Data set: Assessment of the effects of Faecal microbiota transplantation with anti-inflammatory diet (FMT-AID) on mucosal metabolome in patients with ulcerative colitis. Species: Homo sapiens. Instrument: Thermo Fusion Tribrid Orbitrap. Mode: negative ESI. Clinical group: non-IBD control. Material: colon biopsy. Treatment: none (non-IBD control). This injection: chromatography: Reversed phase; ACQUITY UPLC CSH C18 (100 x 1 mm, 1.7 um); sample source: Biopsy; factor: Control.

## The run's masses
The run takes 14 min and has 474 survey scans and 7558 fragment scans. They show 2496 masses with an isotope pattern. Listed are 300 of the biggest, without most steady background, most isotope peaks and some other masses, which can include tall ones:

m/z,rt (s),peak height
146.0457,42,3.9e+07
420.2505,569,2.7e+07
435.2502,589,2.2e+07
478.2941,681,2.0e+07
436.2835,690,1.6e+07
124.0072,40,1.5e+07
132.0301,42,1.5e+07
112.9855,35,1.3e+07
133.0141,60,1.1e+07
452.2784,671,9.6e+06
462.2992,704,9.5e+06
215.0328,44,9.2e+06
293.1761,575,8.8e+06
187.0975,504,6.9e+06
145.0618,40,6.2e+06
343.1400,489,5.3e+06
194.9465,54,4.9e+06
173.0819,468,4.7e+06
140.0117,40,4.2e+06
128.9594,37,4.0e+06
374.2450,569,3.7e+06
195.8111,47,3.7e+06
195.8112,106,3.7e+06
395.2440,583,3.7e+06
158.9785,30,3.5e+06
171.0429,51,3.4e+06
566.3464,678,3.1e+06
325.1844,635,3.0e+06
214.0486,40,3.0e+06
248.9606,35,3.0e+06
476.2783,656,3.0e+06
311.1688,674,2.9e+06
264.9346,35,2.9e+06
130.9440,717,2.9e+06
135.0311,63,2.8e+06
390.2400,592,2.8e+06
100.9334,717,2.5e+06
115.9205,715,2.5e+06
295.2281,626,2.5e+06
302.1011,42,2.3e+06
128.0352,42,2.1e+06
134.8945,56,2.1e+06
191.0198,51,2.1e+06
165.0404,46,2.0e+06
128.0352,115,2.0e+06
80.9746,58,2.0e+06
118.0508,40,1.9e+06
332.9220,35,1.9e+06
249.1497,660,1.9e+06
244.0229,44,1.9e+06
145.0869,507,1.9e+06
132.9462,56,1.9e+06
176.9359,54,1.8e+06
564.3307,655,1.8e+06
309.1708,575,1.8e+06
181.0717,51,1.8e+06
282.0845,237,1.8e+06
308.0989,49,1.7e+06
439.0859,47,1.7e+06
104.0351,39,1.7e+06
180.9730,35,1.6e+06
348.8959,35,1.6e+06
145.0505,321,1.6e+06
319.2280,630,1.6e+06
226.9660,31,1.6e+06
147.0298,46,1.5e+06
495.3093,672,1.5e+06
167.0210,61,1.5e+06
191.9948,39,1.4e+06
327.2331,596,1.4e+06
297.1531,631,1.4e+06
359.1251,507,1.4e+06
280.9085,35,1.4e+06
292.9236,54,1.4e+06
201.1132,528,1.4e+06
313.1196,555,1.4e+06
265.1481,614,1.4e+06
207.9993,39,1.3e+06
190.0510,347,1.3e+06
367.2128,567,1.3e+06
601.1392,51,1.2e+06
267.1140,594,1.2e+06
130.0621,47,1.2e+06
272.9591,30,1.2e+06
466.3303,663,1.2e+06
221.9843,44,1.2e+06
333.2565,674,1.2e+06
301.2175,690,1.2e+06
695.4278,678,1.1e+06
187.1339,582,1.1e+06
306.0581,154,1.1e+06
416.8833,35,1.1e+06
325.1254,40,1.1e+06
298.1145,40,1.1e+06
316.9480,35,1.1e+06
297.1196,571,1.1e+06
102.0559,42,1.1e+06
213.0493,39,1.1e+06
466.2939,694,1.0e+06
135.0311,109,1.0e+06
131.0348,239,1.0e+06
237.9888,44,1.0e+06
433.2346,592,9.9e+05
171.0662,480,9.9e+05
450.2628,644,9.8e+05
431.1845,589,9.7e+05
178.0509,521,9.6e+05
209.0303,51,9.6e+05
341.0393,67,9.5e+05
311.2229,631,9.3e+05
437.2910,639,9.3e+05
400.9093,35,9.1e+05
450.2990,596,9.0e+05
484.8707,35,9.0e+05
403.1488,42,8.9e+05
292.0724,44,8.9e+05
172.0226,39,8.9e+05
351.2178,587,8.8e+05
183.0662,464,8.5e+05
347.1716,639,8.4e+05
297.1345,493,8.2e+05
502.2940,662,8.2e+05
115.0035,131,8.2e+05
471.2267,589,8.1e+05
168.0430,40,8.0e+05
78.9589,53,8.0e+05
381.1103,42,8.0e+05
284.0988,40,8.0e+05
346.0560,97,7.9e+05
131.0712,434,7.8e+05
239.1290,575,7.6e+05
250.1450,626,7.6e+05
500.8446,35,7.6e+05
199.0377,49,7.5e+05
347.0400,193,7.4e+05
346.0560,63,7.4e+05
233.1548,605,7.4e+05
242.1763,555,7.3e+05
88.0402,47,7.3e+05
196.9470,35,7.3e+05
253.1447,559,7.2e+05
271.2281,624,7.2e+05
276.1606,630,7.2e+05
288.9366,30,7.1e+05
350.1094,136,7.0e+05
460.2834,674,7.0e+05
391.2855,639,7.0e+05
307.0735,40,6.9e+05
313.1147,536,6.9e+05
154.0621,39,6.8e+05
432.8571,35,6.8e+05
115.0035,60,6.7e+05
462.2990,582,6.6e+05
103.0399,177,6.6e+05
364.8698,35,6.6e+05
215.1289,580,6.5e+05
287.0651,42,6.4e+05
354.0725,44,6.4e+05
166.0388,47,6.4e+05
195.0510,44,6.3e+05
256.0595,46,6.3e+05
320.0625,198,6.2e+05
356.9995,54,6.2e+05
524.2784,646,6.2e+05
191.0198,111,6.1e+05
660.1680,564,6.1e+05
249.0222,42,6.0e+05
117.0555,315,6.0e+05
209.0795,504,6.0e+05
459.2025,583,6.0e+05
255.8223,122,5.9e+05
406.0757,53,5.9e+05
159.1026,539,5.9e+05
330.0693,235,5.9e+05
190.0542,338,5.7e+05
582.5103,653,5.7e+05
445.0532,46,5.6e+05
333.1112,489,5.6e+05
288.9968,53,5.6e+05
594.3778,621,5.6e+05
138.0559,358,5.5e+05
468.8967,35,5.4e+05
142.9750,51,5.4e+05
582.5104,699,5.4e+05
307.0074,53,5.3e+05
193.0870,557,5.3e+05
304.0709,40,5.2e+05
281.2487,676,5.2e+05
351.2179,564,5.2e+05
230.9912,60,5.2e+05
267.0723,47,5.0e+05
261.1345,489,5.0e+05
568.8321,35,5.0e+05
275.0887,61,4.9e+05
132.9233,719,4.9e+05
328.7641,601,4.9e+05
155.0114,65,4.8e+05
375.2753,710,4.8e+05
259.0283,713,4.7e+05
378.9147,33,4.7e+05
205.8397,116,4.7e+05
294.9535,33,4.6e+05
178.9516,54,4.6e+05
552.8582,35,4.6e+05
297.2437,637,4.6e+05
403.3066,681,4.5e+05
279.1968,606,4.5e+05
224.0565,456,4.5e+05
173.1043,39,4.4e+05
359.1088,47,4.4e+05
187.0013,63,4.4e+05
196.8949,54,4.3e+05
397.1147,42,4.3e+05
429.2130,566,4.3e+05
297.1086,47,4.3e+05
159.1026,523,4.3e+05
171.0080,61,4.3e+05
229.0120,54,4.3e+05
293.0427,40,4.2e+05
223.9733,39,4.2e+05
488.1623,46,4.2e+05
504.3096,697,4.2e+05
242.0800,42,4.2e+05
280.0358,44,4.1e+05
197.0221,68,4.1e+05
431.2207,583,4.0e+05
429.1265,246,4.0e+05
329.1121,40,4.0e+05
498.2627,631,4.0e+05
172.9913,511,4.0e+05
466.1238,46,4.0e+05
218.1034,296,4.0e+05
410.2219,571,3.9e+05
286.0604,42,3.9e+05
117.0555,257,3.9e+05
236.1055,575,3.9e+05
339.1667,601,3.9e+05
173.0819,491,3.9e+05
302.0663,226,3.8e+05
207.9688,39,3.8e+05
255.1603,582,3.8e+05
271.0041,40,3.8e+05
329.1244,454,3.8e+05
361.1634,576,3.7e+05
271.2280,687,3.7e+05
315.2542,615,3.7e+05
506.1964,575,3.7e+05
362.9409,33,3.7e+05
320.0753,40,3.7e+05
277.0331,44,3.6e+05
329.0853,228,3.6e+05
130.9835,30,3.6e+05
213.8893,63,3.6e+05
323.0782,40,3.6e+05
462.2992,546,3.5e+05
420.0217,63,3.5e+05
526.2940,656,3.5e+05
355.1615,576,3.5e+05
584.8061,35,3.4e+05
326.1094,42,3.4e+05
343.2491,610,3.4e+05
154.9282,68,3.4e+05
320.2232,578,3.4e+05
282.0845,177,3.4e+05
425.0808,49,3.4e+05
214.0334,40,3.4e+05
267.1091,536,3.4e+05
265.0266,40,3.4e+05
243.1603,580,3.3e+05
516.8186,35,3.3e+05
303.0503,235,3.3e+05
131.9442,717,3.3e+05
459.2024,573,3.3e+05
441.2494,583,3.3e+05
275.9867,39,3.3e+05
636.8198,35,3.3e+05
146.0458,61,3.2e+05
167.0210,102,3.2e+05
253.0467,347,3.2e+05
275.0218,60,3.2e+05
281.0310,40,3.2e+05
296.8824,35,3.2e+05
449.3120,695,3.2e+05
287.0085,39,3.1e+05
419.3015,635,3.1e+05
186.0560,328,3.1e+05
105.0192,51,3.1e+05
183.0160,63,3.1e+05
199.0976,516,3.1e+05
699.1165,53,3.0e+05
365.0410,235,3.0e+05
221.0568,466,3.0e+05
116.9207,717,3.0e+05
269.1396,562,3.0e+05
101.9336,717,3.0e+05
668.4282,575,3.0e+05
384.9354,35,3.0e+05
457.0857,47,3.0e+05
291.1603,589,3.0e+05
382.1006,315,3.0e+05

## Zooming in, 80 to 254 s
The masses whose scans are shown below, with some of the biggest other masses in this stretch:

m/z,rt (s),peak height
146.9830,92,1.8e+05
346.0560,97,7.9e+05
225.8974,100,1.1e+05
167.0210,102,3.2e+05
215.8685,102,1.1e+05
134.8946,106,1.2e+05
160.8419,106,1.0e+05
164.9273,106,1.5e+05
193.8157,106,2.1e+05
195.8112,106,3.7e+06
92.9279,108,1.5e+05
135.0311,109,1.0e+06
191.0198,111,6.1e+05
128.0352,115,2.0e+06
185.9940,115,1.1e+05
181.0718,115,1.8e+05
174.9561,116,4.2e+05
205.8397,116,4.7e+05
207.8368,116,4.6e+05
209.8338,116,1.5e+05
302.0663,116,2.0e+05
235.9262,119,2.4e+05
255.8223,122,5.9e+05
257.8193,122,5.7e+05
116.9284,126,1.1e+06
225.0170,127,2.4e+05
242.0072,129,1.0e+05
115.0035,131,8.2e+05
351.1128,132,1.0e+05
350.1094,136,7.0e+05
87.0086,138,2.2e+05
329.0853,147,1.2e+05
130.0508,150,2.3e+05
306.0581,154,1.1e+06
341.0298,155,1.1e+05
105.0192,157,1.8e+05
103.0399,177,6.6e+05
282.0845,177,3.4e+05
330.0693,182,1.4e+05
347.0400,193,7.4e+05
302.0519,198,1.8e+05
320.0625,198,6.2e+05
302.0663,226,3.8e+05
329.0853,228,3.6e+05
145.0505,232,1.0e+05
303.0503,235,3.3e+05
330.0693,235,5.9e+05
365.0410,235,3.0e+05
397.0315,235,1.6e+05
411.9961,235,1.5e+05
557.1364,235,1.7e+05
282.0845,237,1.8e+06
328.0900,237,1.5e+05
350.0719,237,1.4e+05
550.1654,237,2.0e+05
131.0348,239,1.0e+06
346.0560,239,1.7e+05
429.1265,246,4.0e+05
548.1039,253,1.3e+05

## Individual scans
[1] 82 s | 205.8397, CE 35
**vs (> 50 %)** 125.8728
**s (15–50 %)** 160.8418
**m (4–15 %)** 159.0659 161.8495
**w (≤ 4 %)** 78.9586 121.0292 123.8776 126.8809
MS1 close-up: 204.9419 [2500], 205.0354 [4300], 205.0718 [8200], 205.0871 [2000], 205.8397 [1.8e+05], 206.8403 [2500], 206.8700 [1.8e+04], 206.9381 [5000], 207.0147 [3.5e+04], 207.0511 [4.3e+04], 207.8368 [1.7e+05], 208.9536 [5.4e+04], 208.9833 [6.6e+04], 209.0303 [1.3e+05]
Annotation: Likely inorganic or metal-containing ion. Estimated probability 0.80.

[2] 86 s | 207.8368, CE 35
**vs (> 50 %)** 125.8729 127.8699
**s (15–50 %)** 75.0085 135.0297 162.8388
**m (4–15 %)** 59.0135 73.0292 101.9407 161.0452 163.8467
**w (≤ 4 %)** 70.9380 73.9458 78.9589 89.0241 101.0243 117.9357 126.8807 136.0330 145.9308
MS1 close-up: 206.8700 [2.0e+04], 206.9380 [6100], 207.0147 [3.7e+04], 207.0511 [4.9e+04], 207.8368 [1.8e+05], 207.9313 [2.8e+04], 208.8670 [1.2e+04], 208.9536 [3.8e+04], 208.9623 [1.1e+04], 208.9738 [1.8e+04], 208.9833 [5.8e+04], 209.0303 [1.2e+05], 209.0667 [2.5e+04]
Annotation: Likely inorganic or metal-containing ion. Estimated probability 0.80.

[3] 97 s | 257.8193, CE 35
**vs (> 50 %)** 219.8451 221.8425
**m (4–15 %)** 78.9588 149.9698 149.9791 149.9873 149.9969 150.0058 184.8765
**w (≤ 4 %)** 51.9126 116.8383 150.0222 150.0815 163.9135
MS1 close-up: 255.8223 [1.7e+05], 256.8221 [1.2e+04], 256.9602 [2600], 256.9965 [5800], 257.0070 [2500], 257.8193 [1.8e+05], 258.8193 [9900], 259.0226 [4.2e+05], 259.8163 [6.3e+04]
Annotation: Likely inorganic or metal-containing ion. Estimated probability 0.80.

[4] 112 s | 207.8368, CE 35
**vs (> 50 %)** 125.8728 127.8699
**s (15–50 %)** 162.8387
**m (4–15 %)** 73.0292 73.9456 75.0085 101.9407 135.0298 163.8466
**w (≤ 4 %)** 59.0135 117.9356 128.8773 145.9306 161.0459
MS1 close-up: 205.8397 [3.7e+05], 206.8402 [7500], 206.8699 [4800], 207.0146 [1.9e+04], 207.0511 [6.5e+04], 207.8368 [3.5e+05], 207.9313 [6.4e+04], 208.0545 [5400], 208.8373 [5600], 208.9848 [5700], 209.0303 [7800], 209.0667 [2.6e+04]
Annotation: Likely inorganic or metal-containing ion. Estimated probability 0.80.

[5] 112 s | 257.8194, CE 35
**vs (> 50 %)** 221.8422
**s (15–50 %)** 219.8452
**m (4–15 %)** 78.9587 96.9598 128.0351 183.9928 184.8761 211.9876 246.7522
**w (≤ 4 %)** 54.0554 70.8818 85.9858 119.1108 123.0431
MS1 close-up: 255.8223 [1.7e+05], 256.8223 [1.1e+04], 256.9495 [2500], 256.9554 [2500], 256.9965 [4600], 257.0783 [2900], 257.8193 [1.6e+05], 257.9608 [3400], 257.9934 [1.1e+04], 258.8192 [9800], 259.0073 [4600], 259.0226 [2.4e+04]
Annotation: Likely inorganic or metal-containing ion. Estimated probability 0.80.

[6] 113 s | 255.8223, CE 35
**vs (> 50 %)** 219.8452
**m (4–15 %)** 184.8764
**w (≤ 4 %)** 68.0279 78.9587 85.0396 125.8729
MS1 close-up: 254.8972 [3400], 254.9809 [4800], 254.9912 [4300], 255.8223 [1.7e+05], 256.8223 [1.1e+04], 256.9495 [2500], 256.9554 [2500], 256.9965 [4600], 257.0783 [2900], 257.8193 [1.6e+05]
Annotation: Likely inorganic or metal-containing ion. Estimated probability 0.80.

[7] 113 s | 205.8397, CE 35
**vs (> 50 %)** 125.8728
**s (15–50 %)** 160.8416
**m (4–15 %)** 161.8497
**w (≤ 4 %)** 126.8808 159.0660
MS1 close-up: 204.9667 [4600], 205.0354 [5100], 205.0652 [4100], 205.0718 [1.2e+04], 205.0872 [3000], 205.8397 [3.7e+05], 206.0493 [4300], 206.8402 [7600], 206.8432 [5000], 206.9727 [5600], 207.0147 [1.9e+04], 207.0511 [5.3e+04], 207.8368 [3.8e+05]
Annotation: Likely inorganic or metal-containing ion. Estimated probability 0.80.

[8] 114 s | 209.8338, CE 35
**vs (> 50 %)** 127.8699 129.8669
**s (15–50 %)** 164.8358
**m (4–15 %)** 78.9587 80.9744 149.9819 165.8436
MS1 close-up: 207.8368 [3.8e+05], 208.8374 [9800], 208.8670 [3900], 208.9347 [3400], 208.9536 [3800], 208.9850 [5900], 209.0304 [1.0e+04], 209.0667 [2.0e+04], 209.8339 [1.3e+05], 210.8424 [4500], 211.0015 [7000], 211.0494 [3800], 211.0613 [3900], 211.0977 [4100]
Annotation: Likely inorganic or metal-containing ion. Estimated probability 0.80.

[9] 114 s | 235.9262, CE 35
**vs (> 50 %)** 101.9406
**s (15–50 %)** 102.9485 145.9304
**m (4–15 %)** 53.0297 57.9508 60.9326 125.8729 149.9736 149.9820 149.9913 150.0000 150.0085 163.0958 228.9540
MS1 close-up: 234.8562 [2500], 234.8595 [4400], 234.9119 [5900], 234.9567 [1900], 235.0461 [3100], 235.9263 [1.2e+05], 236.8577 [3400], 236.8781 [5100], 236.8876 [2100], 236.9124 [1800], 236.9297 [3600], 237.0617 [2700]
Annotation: Likely inorganic or metal-containing ion. Estimated probability 0.80.

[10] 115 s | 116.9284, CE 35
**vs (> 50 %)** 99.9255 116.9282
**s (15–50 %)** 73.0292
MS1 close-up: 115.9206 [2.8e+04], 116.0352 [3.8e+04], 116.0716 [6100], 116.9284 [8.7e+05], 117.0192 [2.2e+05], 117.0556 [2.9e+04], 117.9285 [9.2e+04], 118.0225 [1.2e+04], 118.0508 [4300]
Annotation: Likely inorganic or metal-containing ion. This scan alone may not settle the call. Estimated probability 0.78.

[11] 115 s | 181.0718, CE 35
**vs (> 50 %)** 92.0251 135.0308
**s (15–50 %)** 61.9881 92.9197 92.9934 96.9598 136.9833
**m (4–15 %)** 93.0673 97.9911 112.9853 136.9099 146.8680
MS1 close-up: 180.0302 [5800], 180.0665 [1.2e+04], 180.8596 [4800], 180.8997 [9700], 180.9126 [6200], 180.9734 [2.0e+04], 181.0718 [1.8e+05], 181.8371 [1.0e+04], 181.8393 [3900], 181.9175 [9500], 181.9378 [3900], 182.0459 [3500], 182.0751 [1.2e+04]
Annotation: Tentative composition C6H13O6-. This spectrum alone may not be enough to confirm it. Much of the strong signal is not assigned to this ion.

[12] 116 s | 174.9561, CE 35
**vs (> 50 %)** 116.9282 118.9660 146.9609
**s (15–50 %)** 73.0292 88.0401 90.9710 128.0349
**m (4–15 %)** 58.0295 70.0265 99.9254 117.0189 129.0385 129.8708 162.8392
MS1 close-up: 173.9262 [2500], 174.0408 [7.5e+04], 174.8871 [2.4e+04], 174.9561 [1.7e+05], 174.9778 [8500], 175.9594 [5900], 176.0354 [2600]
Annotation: Likely inorganic or metal-containing ion. Estimated probability 0.80.

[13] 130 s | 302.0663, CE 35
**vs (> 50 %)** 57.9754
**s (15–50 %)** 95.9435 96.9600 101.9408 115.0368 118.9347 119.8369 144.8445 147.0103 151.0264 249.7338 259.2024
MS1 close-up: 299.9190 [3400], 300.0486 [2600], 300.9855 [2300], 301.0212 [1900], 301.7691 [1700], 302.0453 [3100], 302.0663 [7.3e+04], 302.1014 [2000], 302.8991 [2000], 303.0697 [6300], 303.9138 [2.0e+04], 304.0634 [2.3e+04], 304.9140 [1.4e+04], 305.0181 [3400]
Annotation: Likely inorganic or metal-containing ion. Estimated probability 0.65.

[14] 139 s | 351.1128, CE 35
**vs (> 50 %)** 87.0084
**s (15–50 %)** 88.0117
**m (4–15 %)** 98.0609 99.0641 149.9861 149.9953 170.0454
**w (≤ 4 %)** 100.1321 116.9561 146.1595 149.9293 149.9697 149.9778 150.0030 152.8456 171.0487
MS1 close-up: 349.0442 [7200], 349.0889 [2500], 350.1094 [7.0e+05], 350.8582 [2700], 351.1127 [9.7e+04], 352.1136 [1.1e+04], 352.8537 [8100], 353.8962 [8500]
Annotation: C13H20NO10-; most likely C13H21NO10 as [M-H]-. No structure assigned. Estimated probability 0.90. Class: Organooxygen compounds. What was isolated is the M+1 isotope of that ion.

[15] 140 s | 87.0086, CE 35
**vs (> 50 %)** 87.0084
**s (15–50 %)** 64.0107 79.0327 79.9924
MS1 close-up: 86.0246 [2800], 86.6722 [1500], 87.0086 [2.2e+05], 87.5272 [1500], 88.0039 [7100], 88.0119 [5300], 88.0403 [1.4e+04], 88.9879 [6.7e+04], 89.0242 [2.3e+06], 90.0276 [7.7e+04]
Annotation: Tentative composition C3H3O3-. This scan alone may not settle the call.

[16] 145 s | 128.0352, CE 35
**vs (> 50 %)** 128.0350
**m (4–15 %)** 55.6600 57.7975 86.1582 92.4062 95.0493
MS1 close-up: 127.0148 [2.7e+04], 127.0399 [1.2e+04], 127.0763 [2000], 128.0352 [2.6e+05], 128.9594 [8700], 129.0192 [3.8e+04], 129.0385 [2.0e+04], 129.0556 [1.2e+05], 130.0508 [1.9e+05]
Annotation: The ion is C5H6NO3-. This scan alone may not settle the call.

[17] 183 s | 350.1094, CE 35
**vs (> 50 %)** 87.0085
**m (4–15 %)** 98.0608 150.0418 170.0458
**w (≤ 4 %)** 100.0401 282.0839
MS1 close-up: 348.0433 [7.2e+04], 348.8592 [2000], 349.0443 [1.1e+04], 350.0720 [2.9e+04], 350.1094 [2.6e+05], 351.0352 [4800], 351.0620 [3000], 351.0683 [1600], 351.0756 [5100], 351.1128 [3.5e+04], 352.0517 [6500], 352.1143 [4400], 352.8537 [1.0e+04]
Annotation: C13H20NO10-; most likely C13H21NO10 as [M-H]-. No structure assigned. Estimated probability 0.97.
Ranked candidates for C13H21NO10 [M-H]-:
- 47% N-Acetyl-9-O-acetylneuraminic acid, CC(=O)NC1C(O)CC(O)(C(=O)O)OC1C(O)C(O)COC(C)=O
- 10% 7-O-Acetyl-N-acetylneuraminic acid, CC(=O)NC1C(O)CC(O)(C(=O)O)OC1C(OC(C)=O)C(O)CO
- 5% CC(=O)NC(C(O)CC(=O)C(=O)O)C(O)C(O)C(O)COC(C)=O
- 4% CC(=O)NC1C(O)CC(O)(C(=O)O)OC1C(O)C(CO)OC(C)=O
- 3% CC(=O)NC1C(OC(C)=O)CC(O)(C(=O)O)OC1C(O)C(O)CO
- 31% other
Assigned peaks:
- m/z 87.0085 C3H3O3-
- m/z 98.0608 C5H8NO-
- m/z 170.0458 C7H8NO4- (C6H12O6 lost)

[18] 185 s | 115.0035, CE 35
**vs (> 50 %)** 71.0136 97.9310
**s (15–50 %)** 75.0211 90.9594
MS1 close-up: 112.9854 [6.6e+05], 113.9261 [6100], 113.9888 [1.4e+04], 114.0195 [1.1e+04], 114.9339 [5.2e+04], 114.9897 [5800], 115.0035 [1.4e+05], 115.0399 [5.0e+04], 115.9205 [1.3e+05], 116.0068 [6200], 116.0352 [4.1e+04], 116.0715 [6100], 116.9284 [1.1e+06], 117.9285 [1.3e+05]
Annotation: C4H3O4-; most likely C4H4O4 as [M-H]-. No structure assigned.

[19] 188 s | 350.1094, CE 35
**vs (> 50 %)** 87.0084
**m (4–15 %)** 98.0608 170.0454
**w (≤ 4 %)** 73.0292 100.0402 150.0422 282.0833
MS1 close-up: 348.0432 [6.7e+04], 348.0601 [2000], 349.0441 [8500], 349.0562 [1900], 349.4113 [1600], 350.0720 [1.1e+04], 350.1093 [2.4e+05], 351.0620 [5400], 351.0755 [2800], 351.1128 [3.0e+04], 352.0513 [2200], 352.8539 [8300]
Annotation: C13H20NO10-; most likely C13H21NO10 as [M-H]-. No structure assigned. Estimated probability 0.97. Class: Organooxygen compounds.
Ranked candidates for C13H21NO10 [M-H]-:
- 47% N-Acetyl-9-O-acetylneuraminic acid, CC(=O)NC1C(O)CC(O)(C(=O)O)OC1C(O)C(O)COC(C)=O
- 10% 7-O-Acetyl-N-acetylneuraminic acid, CC(=O)NC1C(O)CC(O)(C(=O)O)OC1C(OC(C)=O)C(O)CO
- 5% CC(=O)NC(C(O)CC(=O)C(=O)O)C(O)C(O)C(O)COC(C)=O
- 4% CC(=O)NC1C(O)CC(O)(C(=O)O)OC1C(O)C(CO)OC(C)=O
- 3% CC(=O)NC1C(OC(C)=O)CC(O)(C(=O)O)OC1C(O)C(O)CO
- 31% other
Assigned peaks:
- m/z 87.0084 C3H3O3-
- m/z 98.0608 C5H8NO-
- m/z 170.0454 C7H8NO4- (C6H12O6 lost)

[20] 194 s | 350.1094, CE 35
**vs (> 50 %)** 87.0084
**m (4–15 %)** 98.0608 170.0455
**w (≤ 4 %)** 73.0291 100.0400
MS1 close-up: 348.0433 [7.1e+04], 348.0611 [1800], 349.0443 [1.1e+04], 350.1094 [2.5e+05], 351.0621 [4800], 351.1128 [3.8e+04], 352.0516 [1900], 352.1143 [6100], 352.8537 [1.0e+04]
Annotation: C13H20NO10-; most likely C13H21NO10 as [M-H]-. No structure assigned. Estimated probability 0.96. Class: Organooxygen compounds.
Ranked candidates for C13H21NO10 [M-H]-:
- 47% N-Acetyl-9-O-acetylneuraminic acid, CC(=O)NC1C(O)CC(O)(C(=O)O)OC1C(O)C(O)COC(C)=O
- 10% 7-O-Acetyl-N-acetylneuraminic acid, CC(=O)NC1C(O)CC(O)(C(=O)O)OC1C(OC(C)=O)C(O)CO
- 5% CC(=O)NC(C(O)CC(=O)C(=O)O)C(O)C(O)C(O)COC(C)=O
- 4% CC(=O)NC1C(O)CC(O)(C(=O)O)OC1C(O)C(CO)OC(C)=O
- 3% CC(=O)NC1C(OC(C)=O)CC(O)(C(=O)O)OC1C(O)C(O)CO
- 31% other
Assigned peaks:
- m/z 87.0084 C3H3O3-
- m/z 98.0608 C5H8NO-
- m/z 170.0455 C7H8NO4- (C6H12O6 lost)

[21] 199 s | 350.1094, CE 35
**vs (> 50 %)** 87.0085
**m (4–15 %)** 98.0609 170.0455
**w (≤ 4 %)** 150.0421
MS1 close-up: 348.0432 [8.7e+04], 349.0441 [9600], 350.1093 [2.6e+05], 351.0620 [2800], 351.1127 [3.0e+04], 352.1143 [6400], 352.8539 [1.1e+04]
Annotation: C13H20NO10-; most likely C13H21NO10 as [M-H]-. No structure assigned. Estimated probability 0.97. Class: Organooxygen compounds.
Ranked candidates for C13H21NO10 [M-H]-:
- 47% N-Acetyl-9-O-acetylneuraminic acid, CC(=O)NC1C(O)CC(O)(C(=O)O)OC1C(O)C(O)COC(C)=O
- 10% 7-O-Acetyl-N-acetylneuraminic acid, CC(=O)NC1C(O)CC(O)(C(=O)O)OC1C(OC(C)=O)C(O)CO
- 5% CC(=O)NC(C(O)CC(=O)C(=O)O)C(O)C(O)C(O)COC(C)=O
- 4% CC(=O)NC1C(O)CC(O)(C(=O)O)OC1C(O)C(CO)OC(C)=O
- 3% CC(=O)NC1C(OC(C)=O)CC(O)(C(=O)O)OC1C(O)C(O)CO
- 31% other
Assigned peaks:
- m/z 87.0085 C3H3O3-
- m/z 98.0609 C5H8NO-
- m/z 170.0455 C7H8NO4- (C6H12O6 lost)

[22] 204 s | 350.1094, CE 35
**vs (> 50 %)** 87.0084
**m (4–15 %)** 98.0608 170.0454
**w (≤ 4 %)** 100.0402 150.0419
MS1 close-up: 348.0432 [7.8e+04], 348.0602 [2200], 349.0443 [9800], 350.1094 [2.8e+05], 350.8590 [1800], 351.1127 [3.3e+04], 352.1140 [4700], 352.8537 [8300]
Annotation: C13H20NO10-; most likely C13H21NO10 as [M-H]-. No structure assigned. Estimated probability 0.97.
Ranked candidates for C13H21NO10 [M-H]-:
- 47% N-Acetyl-9-O-acetylneuraminic acid, CC(=O)NC1C(O)CC(O)(C(=O)O)OC1C(O)C(O)COC(C)=O
- 10% 7-O-Acetyl-N-acetylneuraminic acid, CC(=O)NC1C(O)CC(O)(C(=O)O)OC1C(OC(C)=O)C(O)CO
- 5% CC(=O)NC(C(O)CC(=O)C(=O)O)C(O)C(O)C(O)COC(C)=O
- 4% CC(=O)NC1C(O)CC(O)(C(=O)O)OC1C(O)C(CO)OC(C)=O
- 3% CC(=O)NC1C(OC(C)=O)CC(O)(C(=O)O)OC1C(O)C(O)CO
- 31% other
Assigned peaks:
- m/z 87.0084 C3H3O3-
- m/z 98.0608 C5H8NO-
- m/z 170.0454 C7H8NO4- (C6H12O6 lost)

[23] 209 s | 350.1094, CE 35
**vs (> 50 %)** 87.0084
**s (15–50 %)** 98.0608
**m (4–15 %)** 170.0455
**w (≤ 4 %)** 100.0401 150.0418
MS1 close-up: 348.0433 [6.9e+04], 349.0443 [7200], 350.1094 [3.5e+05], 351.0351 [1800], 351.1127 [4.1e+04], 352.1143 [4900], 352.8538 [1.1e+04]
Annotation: C13H20NO10-; most likely C13H21NO10 as [M-H]-. No structure assigned. Estimated probability 0.97. Class: Organooxygen compounds.
Ranked candidates for C13H21NO10 [M-H]-:
- 47% N-Acetyl-9-O-acetylneuraminic acid, CC(=O)NC1C(O)CC(O)(C(=O)O)OC1C(O)C(O)COC(C)=O
- 10% 7-O-Acetyl-N-acetylneuraminic acid, CC(=O)NC1C(O)CC(O)(C(=O)O)OC1C(OC(C)=O)C(O)CO
- 5% CC(=O)NC(C(O)CC(=O)C(=O)O)C(O)C(O)C(O)COC(C)=O
- 4% CC(=O)NC1C(O)CC(O)(C(=O)O)OC1C(O)C(CO)OC(C)=O
- 3% CC(=O)NC1C(OC(C)=O)CC(O)(C(=O)O)OC1C(O)C(O)CO
- 31% other
Assigned peaks:
- m/z 87.0084 C3H3O3-
- m/z 98.0608 C5H8NO-
- m/z 170.0455 C7H8NO4- (C6H12O6 lost)

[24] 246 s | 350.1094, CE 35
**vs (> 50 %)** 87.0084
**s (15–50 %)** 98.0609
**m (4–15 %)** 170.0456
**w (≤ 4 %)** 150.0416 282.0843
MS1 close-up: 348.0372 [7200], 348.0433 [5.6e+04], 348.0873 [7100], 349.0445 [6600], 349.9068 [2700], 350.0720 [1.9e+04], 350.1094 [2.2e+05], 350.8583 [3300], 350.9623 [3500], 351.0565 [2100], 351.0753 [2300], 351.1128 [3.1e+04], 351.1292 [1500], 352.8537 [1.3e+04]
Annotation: C13H20NO10-; most likely C13H21NO10 as [M-H]-. No structure assigned. Estimated probability 0.97. Class: Organooxygen compounds.
Ranked candidates for C13H21NO10 [M-H]-:
- 47% N-Acetyl-9-O-acetylneuraminic acid, CC(=O)NC1C(O)CC(O)(C(=O)O)OC1C(O)C(O)COC(C)=O
- 10% 7-O-Acetyl-N-acetylneuraminic acid, CC(=O)NC1C(O)CC(O)(C(=O)O)OC1C(OC(C)=O)C(O)CO
- 5% CC(=O)NC(C(O)CC(=O)C(=O)O)C(O)C(O)C(O)COC(C)=O
- 4% CC(=O)NC1C(O)CC(O)(C(=O)O)OC1C(O)C(CO)OC(C)=O
- 3% CC(=O)NC1C(OC(C)=O)CC(O)(C(=O)O)OC1C(O)C(O)CO
- 31% other
Assigned peaks:
- m/z 87.0084 C3H3O3-
- m/z 98.0609 C5H8NO-
- m/z 170.0456 C7H8NO4- (C6H12O6 lost)

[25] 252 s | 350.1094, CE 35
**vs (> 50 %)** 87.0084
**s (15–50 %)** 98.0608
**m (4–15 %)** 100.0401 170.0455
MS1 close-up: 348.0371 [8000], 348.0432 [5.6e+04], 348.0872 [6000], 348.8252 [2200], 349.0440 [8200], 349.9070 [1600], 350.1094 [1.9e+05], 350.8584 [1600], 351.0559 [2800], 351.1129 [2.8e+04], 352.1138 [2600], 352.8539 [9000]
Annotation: C13H20NO10-; most likely C13H21NO10 as [M-H]-. No structure assigned. Estimated probability 0.96.
Ranked candidates for C13H21NO10 [M-H]-:
- 47% N-Acetyl-9-O-acetylneuraminic acid, CC(=O)NC1C(O)CC(O)(C(=O)O)OC1C(O)C(O)COC(C)=O
- 10% 7-O-Acetyl-N-acetylneuraminic acid, CC(=O)NC1C(O)CC(O)(C(=O)O)OC1C(OC(C)=O)C(O)CO
- 5% CC(=O)NC(C(O)CC(=O)C(=O)O)C(O)C(O)C(O)COC(C)=O
- 4% CC(=O)NC1C(O)CC(O)(C(=O)O)OC1C(O)C(CO)OC(C)=O
- 3% CC(=O)NC1C(OC(C)=O)CC(O)(C(=O)O)OC1C(O)C(O)CO
- 31% other
Assigned peaks:
- m/z 87.0084 C3H3O3-
- m/z 98.0608 C5H8NO-
- m/z 100.0401 C4H6NO2-
- m/z 170.0455 C7H8NO4- (C6H12O6 lost)

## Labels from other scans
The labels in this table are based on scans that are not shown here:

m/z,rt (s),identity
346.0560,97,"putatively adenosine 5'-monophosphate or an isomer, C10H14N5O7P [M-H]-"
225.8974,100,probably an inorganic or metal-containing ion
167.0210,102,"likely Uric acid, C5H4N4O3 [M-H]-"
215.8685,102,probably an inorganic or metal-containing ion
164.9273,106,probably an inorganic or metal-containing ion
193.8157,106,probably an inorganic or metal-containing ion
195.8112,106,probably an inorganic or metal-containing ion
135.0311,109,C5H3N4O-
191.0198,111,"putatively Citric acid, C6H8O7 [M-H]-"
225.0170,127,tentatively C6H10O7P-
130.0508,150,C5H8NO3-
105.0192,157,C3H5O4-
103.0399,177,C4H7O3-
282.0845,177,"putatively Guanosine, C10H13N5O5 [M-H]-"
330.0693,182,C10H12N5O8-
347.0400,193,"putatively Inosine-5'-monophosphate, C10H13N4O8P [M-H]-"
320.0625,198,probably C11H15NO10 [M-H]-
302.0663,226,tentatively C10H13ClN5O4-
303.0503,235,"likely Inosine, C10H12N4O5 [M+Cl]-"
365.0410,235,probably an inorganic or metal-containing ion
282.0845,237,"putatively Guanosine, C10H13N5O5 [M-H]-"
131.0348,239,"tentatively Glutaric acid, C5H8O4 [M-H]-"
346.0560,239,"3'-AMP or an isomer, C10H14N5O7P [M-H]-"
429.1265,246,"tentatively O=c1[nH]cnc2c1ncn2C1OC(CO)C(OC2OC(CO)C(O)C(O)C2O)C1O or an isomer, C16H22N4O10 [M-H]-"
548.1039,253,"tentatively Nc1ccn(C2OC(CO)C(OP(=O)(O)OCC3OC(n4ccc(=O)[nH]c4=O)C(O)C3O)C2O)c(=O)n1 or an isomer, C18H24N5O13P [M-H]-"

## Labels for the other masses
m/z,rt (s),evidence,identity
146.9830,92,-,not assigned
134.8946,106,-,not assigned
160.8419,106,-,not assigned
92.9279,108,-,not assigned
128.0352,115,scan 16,probably C5H6NO3-
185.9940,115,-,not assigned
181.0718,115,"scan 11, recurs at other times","tentatively C6H13O6- (the spectrum may be mixed) (perhaps background, or a peak's tail)"
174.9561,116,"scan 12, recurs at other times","probably an inorganic or metal-containing ion (perhaps background, or a peak's tail)"
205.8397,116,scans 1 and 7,probably an inorganic or metal-containing ion
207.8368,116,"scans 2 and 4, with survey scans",probably an isotope peak of 205.8397
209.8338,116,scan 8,probably an inorganic or metal-containing ion
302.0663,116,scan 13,probably an inorganic or metal-containing ion
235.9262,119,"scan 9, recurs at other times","probably an inorganic or metal-containing ion (perhaps background, or a peak's tail)"
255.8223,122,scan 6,probably an inorganic or metal-containing ion
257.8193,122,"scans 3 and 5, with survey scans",probably an isotope peak of 255.8223
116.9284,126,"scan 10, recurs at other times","probably an inorganic or metal-containing ion (perhaps background, or a peak's tail)"
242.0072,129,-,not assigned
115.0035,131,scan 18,probably C4H4O4 [M-H]-
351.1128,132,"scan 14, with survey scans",probably an isotope peak of 350.1094
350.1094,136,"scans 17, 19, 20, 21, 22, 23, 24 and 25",probably C13H21NO10 [M-H]-
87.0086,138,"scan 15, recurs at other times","tentatively C3H3O3- (perhaps background, or a peak's tail)"
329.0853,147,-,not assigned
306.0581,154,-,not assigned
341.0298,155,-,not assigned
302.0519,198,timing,probably [M-H-H2O]- of the molecule that gives 320.0625 (C11H15NO10)
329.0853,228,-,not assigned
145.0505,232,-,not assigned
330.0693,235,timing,probably [M+NO3]- of the molecule that gives 303.0503 (likely Inosine)
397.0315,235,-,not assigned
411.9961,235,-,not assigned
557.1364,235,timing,probably [2M+Na-2H]- of the molecule that gives 303.0503 (likely Inosine)
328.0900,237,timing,probably [M+HCOO]- of the molecule that gives 282.0845 (putatively Guanosine)
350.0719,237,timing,probably [M-H+HCOONa]- of the molecule that gives 282.0845 (putatively Guanosine)
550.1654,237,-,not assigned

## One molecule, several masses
- At 198 s, 2 masses probably come from one molecule, C11H15NO10: 320.0625 [M-H]- and 302.0519 [M-H-H2O]-.
- At 235 s, 3 masses probably come from one molecule, likely Inosine (C10H12N4O5): 303.0503 [M+Cl]-, 330.0693 [M+NO3]- and 557.1364 [2M+Na-2H]-.
- At 237 s, 3 masses probably come from one molecule, putatively Guanosine (C10H13N5O5): 282.0845 [M-H]-, 328.0900 [M+HCOO]- and 350.0719 [M-H+HCOONa]-.